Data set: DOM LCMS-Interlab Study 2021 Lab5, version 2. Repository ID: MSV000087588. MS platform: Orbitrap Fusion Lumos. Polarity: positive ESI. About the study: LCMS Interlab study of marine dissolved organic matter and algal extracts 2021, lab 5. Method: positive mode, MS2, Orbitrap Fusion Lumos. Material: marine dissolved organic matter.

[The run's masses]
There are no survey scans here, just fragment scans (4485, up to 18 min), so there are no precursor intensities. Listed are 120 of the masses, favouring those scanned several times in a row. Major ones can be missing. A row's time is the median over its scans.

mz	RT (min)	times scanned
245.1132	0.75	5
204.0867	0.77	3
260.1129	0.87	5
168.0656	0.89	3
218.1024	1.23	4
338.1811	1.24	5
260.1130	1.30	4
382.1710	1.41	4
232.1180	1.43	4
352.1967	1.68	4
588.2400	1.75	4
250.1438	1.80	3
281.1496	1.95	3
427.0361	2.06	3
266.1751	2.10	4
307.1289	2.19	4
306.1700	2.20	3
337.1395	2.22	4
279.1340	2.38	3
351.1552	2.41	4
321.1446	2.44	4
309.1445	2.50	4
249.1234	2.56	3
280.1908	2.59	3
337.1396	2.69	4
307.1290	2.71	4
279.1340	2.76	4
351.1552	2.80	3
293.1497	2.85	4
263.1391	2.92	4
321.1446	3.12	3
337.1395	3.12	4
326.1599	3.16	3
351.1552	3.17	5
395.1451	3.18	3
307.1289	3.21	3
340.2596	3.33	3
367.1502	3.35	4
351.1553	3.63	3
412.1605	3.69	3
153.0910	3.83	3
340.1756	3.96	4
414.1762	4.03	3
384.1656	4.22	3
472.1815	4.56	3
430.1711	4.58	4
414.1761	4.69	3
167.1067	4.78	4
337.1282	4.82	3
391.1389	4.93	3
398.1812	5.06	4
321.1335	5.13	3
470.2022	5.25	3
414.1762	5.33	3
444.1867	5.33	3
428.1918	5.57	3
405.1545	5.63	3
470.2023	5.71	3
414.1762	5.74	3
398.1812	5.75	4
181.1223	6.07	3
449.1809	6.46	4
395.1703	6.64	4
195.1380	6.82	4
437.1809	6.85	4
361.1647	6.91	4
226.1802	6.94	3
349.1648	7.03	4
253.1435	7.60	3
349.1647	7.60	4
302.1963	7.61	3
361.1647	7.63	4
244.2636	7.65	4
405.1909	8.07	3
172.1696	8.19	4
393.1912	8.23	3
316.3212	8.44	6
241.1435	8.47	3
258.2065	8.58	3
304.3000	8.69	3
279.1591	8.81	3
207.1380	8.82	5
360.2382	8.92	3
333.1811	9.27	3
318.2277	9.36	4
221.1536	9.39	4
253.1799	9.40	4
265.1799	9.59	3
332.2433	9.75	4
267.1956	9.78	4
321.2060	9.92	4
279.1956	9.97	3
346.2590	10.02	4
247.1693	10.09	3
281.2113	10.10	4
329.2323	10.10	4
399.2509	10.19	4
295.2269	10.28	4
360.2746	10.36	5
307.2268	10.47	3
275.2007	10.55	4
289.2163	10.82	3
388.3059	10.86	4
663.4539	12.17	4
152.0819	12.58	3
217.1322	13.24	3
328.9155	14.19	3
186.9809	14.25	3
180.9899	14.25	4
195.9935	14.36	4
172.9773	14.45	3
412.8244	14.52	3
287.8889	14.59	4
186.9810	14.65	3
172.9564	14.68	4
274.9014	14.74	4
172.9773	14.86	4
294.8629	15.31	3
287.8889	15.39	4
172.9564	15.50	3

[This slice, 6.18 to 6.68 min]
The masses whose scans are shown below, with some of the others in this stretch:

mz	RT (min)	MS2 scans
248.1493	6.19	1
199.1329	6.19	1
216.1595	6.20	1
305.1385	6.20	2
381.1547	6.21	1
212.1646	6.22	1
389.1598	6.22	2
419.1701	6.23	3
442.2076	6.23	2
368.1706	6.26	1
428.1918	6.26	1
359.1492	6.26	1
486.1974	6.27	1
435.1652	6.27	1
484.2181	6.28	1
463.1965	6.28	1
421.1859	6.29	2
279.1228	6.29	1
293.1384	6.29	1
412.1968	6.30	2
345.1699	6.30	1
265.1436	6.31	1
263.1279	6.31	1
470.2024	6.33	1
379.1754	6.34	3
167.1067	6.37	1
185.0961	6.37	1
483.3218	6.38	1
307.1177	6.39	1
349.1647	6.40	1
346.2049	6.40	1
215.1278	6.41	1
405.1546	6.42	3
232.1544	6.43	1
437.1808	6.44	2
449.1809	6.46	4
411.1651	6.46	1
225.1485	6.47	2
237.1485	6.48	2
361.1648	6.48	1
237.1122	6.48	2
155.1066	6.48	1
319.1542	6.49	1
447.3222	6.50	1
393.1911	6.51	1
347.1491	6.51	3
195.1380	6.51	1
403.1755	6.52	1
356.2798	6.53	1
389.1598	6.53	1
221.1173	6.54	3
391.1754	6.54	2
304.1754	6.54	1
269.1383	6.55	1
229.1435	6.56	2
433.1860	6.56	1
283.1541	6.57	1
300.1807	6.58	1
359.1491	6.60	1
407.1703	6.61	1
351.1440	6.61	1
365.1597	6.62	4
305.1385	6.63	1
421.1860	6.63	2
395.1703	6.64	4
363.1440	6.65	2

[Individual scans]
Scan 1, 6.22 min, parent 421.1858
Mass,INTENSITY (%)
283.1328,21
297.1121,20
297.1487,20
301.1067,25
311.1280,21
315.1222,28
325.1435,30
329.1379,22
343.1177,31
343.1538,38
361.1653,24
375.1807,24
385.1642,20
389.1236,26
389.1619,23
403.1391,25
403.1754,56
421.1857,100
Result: Composition C22H29O8+; not identified further.

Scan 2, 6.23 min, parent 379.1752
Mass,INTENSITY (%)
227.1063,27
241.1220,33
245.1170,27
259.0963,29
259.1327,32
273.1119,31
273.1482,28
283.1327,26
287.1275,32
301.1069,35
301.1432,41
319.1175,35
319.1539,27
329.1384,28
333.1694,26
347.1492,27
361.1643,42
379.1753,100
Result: Composition C20H27O7+; not identified further.

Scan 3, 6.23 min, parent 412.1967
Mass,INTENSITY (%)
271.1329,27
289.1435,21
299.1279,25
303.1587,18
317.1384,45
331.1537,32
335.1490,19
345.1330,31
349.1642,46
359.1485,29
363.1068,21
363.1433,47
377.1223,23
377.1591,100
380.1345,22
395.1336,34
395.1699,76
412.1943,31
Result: Ion C20H30NO8+, likely [M+NH4]+ of C20H26O8; structure open.

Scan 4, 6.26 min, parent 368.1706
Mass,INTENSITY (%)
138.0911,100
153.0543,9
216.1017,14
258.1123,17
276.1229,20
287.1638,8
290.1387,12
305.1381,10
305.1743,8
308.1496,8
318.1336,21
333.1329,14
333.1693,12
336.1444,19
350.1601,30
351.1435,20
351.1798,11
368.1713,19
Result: Composition C18H26NO7+; not identified further.

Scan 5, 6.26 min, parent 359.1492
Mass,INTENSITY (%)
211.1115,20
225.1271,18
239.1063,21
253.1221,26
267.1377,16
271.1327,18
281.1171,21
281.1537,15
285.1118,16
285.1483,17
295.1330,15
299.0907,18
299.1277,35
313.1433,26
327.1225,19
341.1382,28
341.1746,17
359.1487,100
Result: Composition C20H23O6+; not identified further.

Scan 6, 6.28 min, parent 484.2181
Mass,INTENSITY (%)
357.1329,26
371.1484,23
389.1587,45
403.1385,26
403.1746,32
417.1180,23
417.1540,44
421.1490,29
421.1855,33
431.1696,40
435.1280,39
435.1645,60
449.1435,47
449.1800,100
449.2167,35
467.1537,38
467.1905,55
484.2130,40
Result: Ion C23H34NO10+, likely [M+NH4]+ of C23H30O10; structure open.

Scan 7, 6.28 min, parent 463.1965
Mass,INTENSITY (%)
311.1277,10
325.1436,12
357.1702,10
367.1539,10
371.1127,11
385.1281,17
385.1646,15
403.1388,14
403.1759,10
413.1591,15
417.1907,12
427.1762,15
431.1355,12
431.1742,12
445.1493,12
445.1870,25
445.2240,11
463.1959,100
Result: Losses from the precursor: CH2O2 to 417.1907. Ion C24H31O9+, likely [M+H]+ of C24H30O9; structure open.

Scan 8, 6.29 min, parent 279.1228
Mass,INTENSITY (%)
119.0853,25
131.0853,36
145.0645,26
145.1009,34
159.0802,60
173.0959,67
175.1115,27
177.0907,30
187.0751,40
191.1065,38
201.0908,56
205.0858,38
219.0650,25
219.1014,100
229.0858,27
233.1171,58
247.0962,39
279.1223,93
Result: Composition C15H19O5+; not identified further.

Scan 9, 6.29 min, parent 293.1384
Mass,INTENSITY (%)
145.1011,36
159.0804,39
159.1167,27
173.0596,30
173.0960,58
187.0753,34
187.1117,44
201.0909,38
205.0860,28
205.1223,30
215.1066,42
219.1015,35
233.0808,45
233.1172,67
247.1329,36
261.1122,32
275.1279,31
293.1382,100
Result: Composition C16H21O5+; not identified further.

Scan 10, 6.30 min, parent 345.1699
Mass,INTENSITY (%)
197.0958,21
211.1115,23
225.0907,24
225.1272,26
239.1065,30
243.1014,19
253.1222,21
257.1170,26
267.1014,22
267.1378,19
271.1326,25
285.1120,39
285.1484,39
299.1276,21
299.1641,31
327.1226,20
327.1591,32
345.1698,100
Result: Composition C20H25O5+; not identified further.

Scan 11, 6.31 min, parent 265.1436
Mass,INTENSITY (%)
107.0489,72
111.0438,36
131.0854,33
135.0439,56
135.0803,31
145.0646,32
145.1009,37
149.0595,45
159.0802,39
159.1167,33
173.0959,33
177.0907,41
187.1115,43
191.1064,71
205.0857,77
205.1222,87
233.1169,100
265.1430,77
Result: Composition C15H21O4+; not identified further.

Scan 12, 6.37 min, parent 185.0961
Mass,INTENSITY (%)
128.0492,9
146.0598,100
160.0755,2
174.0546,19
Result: Ion formula probably C13H13O+. May be an in-source fragment. Some main peaks are unassigned, so the spectrum may be mixed.

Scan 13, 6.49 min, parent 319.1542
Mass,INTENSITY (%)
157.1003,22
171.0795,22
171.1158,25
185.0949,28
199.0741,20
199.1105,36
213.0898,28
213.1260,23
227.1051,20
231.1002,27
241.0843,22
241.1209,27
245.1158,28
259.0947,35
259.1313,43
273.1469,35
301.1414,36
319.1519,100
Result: Losses from the precursor: C6H10O5 to 157.1003. Composition C18H23O5+; not identified further.

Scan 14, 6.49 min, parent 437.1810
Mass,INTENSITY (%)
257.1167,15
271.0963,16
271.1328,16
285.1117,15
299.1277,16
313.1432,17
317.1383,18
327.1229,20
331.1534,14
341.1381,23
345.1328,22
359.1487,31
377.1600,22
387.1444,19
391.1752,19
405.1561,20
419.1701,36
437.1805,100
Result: Losses from the precursor: H2O to 419.1701, CH2O2 to 391.1752, C2H4O2 to 377.1600, C6H12O6 to 257.1167. Ion C22H29O9+, likely [M+H]+ of C22H28O9; structure open.

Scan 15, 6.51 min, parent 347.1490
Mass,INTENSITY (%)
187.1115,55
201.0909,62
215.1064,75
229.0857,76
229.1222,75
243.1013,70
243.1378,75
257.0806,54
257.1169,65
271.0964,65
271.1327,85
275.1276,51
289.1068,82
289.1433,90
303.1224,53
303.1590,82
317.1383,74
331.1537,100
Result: Losses from the precursor: CH2O to 317.1383, CO2 to 303.1590, C5H8O4 to 215.1064, C6H10O4 to 201.0909. Composition C19H23O6+; not identified further.

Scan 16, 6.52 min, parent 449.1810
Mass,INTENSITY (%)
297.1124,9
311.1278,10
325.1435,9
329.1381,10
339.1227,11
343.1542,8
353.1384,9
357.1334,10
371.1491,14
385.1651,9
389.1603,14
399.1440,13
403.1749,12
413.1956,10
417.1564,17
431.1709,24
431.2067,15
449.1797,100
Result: Losses from the precursor: CH2O2 to 403.1749, C2H4O2 to 389.1603, CH2O2 + H2O to 385.1651. Ion C23H29O9+, likely [M+H]+ of C23H28O9; structure open.

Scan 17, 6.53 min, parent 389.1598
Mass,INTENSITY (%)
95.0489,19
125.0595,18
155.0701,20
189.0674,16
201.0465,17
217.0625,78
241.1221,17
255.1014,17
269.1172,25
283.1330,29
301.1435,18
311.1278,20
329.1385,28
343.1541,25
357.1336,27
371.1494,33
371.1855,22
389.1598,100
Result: Losses from the precursor: H2O to 371.1494, CH4O to 357.1336, CH2O2 to 343.1541, C2H4O2 to 329.1385. Composition C21H25O7+; not identified further.

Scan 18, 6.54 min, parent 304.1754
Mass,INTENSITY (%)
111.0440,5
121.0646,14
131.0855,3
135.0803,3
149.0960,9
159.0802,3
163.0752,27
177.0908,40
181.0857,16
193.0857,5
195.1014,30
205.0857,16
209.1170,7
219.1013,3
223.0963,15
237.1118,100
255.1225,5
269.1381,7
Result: Ion C14H26NO6+, likely [M+NH4]+ of C14H22O6; structure open.

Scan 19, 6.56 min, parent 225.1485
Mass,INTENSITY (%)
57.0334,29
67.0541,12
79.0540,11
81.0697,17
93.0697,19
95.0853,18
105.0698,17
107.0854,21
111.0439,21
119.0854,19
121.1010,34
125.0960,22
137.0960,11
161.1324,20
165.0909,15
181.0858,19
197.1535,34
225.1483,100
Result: Composition C13H21O3+; not identified further.

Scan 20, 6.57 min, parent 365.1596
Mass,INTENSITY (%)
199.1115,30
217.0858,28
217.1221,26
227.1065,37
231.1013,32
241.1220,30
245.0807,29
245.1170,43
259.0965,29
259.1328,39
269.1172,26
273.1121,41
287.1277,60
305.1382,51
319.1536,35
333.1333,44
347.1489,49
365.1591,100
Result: Ion C19H25O7+, likely [M+H]+ of C19H24O7; structure open.

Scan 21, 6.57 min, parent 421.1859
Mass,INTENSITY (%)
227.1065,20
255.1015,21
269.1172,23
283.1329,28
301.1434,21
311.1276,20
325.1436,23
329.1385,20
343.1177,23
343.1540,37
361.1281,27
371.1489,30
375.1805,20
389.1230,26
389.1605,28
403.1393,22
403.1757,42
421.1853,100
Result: Ion C22H29O8+, likely [M+H]+ of C22H28O8; structure open.

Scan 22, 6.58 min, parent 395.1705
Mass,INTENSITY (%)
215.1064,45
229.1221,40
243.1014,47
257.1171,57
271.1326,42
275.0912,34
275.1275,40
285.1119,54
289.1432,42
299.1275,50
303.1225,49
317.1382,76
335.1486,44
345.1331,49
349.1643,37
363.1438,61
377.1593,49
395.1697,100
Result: Ion C20H27O8+, likely [M+H]+ of C20H26O8; structure open.

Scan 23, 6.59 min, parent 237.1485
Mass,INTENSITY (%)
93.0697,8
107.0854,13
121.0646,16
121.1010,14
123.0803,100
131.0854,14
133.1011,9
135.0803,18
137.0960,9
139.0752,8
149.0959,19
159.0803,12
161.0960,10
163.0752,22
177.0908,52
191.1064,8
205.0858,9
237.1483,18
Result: Ion C14H21O3+, likely [M+H]+ of C14H20O3; structure open.

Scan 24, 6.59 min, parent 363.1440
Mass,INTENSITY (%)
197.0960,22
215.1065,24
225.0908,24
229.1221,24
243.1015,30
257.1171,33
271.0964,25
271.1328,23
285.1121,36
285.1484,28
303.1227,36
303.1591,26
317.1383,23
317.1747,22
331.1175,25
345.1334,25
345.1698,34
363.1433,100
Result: Ion C19H23O7+, likely [M+H]+ of C19H22O7; structure open.

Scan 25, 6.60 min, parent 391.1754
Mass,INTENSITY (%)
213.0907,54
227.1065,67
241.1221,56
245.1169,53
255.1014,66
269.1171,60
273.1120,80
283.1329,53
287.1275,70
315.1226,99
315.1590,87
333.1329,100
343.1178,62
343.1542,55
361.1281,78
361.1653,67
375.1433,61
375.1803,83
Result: Composition C21H27O7+; not identified further.

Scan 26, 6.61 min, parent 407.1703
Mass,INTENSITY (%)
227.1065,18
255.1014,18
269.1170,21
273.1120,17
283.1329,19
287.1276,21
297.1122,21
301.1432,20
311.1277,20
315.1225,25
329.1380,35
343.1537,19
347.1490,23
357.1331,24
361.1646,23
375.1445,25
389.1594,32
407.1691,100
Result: Losses from the precursor: H2O to 389.1594, CH4O to 375.1445, CH2O2 to 361.1646, C2H4O2 to 347.1490. Tentatively Ailantinol A, COC(=O)C(C)C1CC(=O)OC2CC3C(C)=CC(=O)C(O)C3(C)C3C(=O)OCC213 or a related isomer (C21H26O8, [M+H]+).

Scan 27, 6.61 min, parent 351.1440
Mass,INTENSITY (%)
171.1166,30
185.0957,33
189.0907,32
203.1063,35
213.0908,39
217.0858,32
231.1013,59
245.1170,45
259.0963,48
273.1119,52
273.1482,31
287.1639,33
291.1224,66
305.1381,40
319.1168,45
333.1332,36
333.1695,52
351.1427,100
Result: Losses from the precursor: H2O to 333.1332, CH4O to 319.1168, CH2O2 to 305.1381, C2H4O2 to 291.1224. Ion C18H23O7+, likely [M+H]+ of C18H22O7; structure open.

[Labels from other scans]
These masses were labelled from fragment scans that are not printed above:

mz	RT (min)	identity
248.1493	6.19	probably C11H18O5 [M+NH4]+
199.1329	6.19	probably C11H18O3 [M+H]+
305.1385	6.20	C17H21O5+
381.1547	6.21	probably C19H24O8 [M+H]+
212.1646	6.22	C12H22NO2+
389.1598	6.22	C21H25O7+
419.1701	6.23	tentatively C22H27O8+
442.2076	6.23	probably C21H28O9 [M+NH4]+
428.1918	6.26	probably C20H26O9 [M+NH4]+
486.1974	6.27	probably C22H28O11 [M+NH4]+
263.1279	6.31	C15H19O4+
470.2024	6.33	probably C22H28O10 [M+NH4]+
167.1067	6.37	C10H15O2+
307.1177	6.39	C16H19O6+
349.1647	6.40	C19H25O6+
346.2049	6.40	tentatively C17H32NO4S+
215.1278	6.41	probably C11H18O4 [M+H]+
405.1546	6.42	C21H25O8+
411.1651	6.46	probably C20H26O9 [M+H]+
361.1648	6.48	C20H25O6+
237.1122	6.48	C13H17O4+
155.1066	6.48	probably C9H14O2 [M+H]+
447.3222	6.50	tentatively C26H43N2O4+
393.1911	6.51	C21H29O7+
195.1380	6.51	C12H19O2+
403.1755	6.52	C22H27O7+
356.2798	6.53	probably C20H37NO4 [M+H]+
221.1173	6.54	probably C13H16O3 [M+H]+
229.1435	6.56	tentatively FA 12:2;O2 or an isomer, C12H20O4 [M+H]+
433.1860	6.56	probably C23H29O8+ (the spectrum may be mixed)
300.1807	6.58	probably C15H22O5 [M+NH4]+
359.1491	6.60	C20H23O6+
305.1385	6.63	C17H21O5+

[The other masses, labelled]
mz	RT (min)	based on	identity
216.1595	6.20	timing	probably [M+NH4]+ of the molecule that gives 199.1329 (C11H18O3)
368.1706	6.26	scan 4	C18H26NO7+
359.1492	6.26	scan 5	C20H23O6+
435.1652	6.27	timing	probably [M+H-H2O]+ of the molecule that gives 470.2024 (C22H28O10)
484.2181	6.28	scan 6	probably C23H30O10 [M+NH4]+
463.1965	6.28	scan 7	probably C24H30O9 [M+H]+
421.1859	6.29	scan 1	C22H29O8+
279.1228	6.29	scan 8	C15H19O5+
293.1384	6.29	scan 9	C16H21O5+
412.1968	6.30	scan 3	probably C20H26O8 [M+NH4]+
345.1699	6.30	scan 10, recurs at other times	C20H25O5+ (perhaps background, or a peak's tail)
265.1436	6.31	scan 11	C15H21O4+
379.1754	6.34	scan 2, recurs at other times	C20H27O7+ (perhaps background, or a peak's tail)
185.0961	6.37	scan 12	tentatively C13H13O+ (the spectrum may be mixed)
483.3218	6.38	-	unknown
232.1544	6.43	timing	probably [M+NH4]+ of the molecule that gives 215.1278 (C11H18O4)
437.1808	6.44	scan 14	probably C22H28O9 [M+H]+
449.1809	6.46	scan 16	probably C23H28O9 [M+H]+
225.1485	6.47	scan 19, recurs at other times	C13H21O3+ (perhaps background, or a peak's tail)
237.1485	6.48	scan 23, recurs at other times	probably C14H20O3 [M+H]+ (perhaps background, or a peak's tail)
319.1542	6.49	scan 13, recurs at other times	C18H23O5+ (perhaps background, or a peak's tail)
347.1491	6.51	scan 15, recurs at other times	C19H23O6+ (perhaps background, or a peak's tail)
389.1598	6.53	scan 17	C21H25O7+
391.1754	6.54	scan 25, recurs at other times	C21H27O7+ (perhaps background, or a peak's tail)
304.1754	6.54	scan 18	probably C14H22O6 [M+NH4]+
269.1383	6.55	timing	probably [M+H-H2O]+ of the molecule that gives 304.1754 (C14H22O6)
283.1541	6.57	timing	probably [M+H]+ of the molecule that gives 300.1807 (C15H22O5)
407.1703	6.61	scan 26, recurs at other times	tentatively Ailantinol A or an isomer, C21H26O8 [M+H]+ (perhaps background, or a peak's tail)
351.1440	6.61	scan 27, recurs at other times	probably C18H22O7 [M+H]+ (perhaps background, or a peak's tail)
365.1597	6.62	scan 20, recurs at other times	probably C19H24O7 [M+H]+ (perhaps background, or a peak's tail)
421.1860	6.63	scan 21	probably C22H28O8 [M+H]+
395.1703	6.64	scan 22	probably C20H26O8 [M+H]+
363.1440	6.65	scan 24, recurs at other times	probably C19H22O7 [M+H]+ (perhaps background, or a peak's tail)

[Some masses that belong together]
- At 6.19 min, 2 masses probably come from one molecule, C11H18O3: 199.1329 [M+H]+ and 216.1595 [M+NH4]+.
- At 6.33 min, 2 masses probably come from one molecule, C22H28O10: 470.2024 [M+NH4]+ and 435.1652 [M+H-H2O]+.
- At 6.41 min, 2 masses probably come from one molecule, C11H18O4: 215.1278 [M+H]+ and 232.1544 [M+NH4]+.
- At 6.54 min, 2 masses probably come from one molecule, C14H22O6: 304.1754 [M+NH4]+ and 269.1383 [M+H-H2O]+.
- At 6.58 min, 2 masses probably come from one molecule, C15H22O5: 300.1807 [M+NH4]+ and 283.1541 [M+H]+.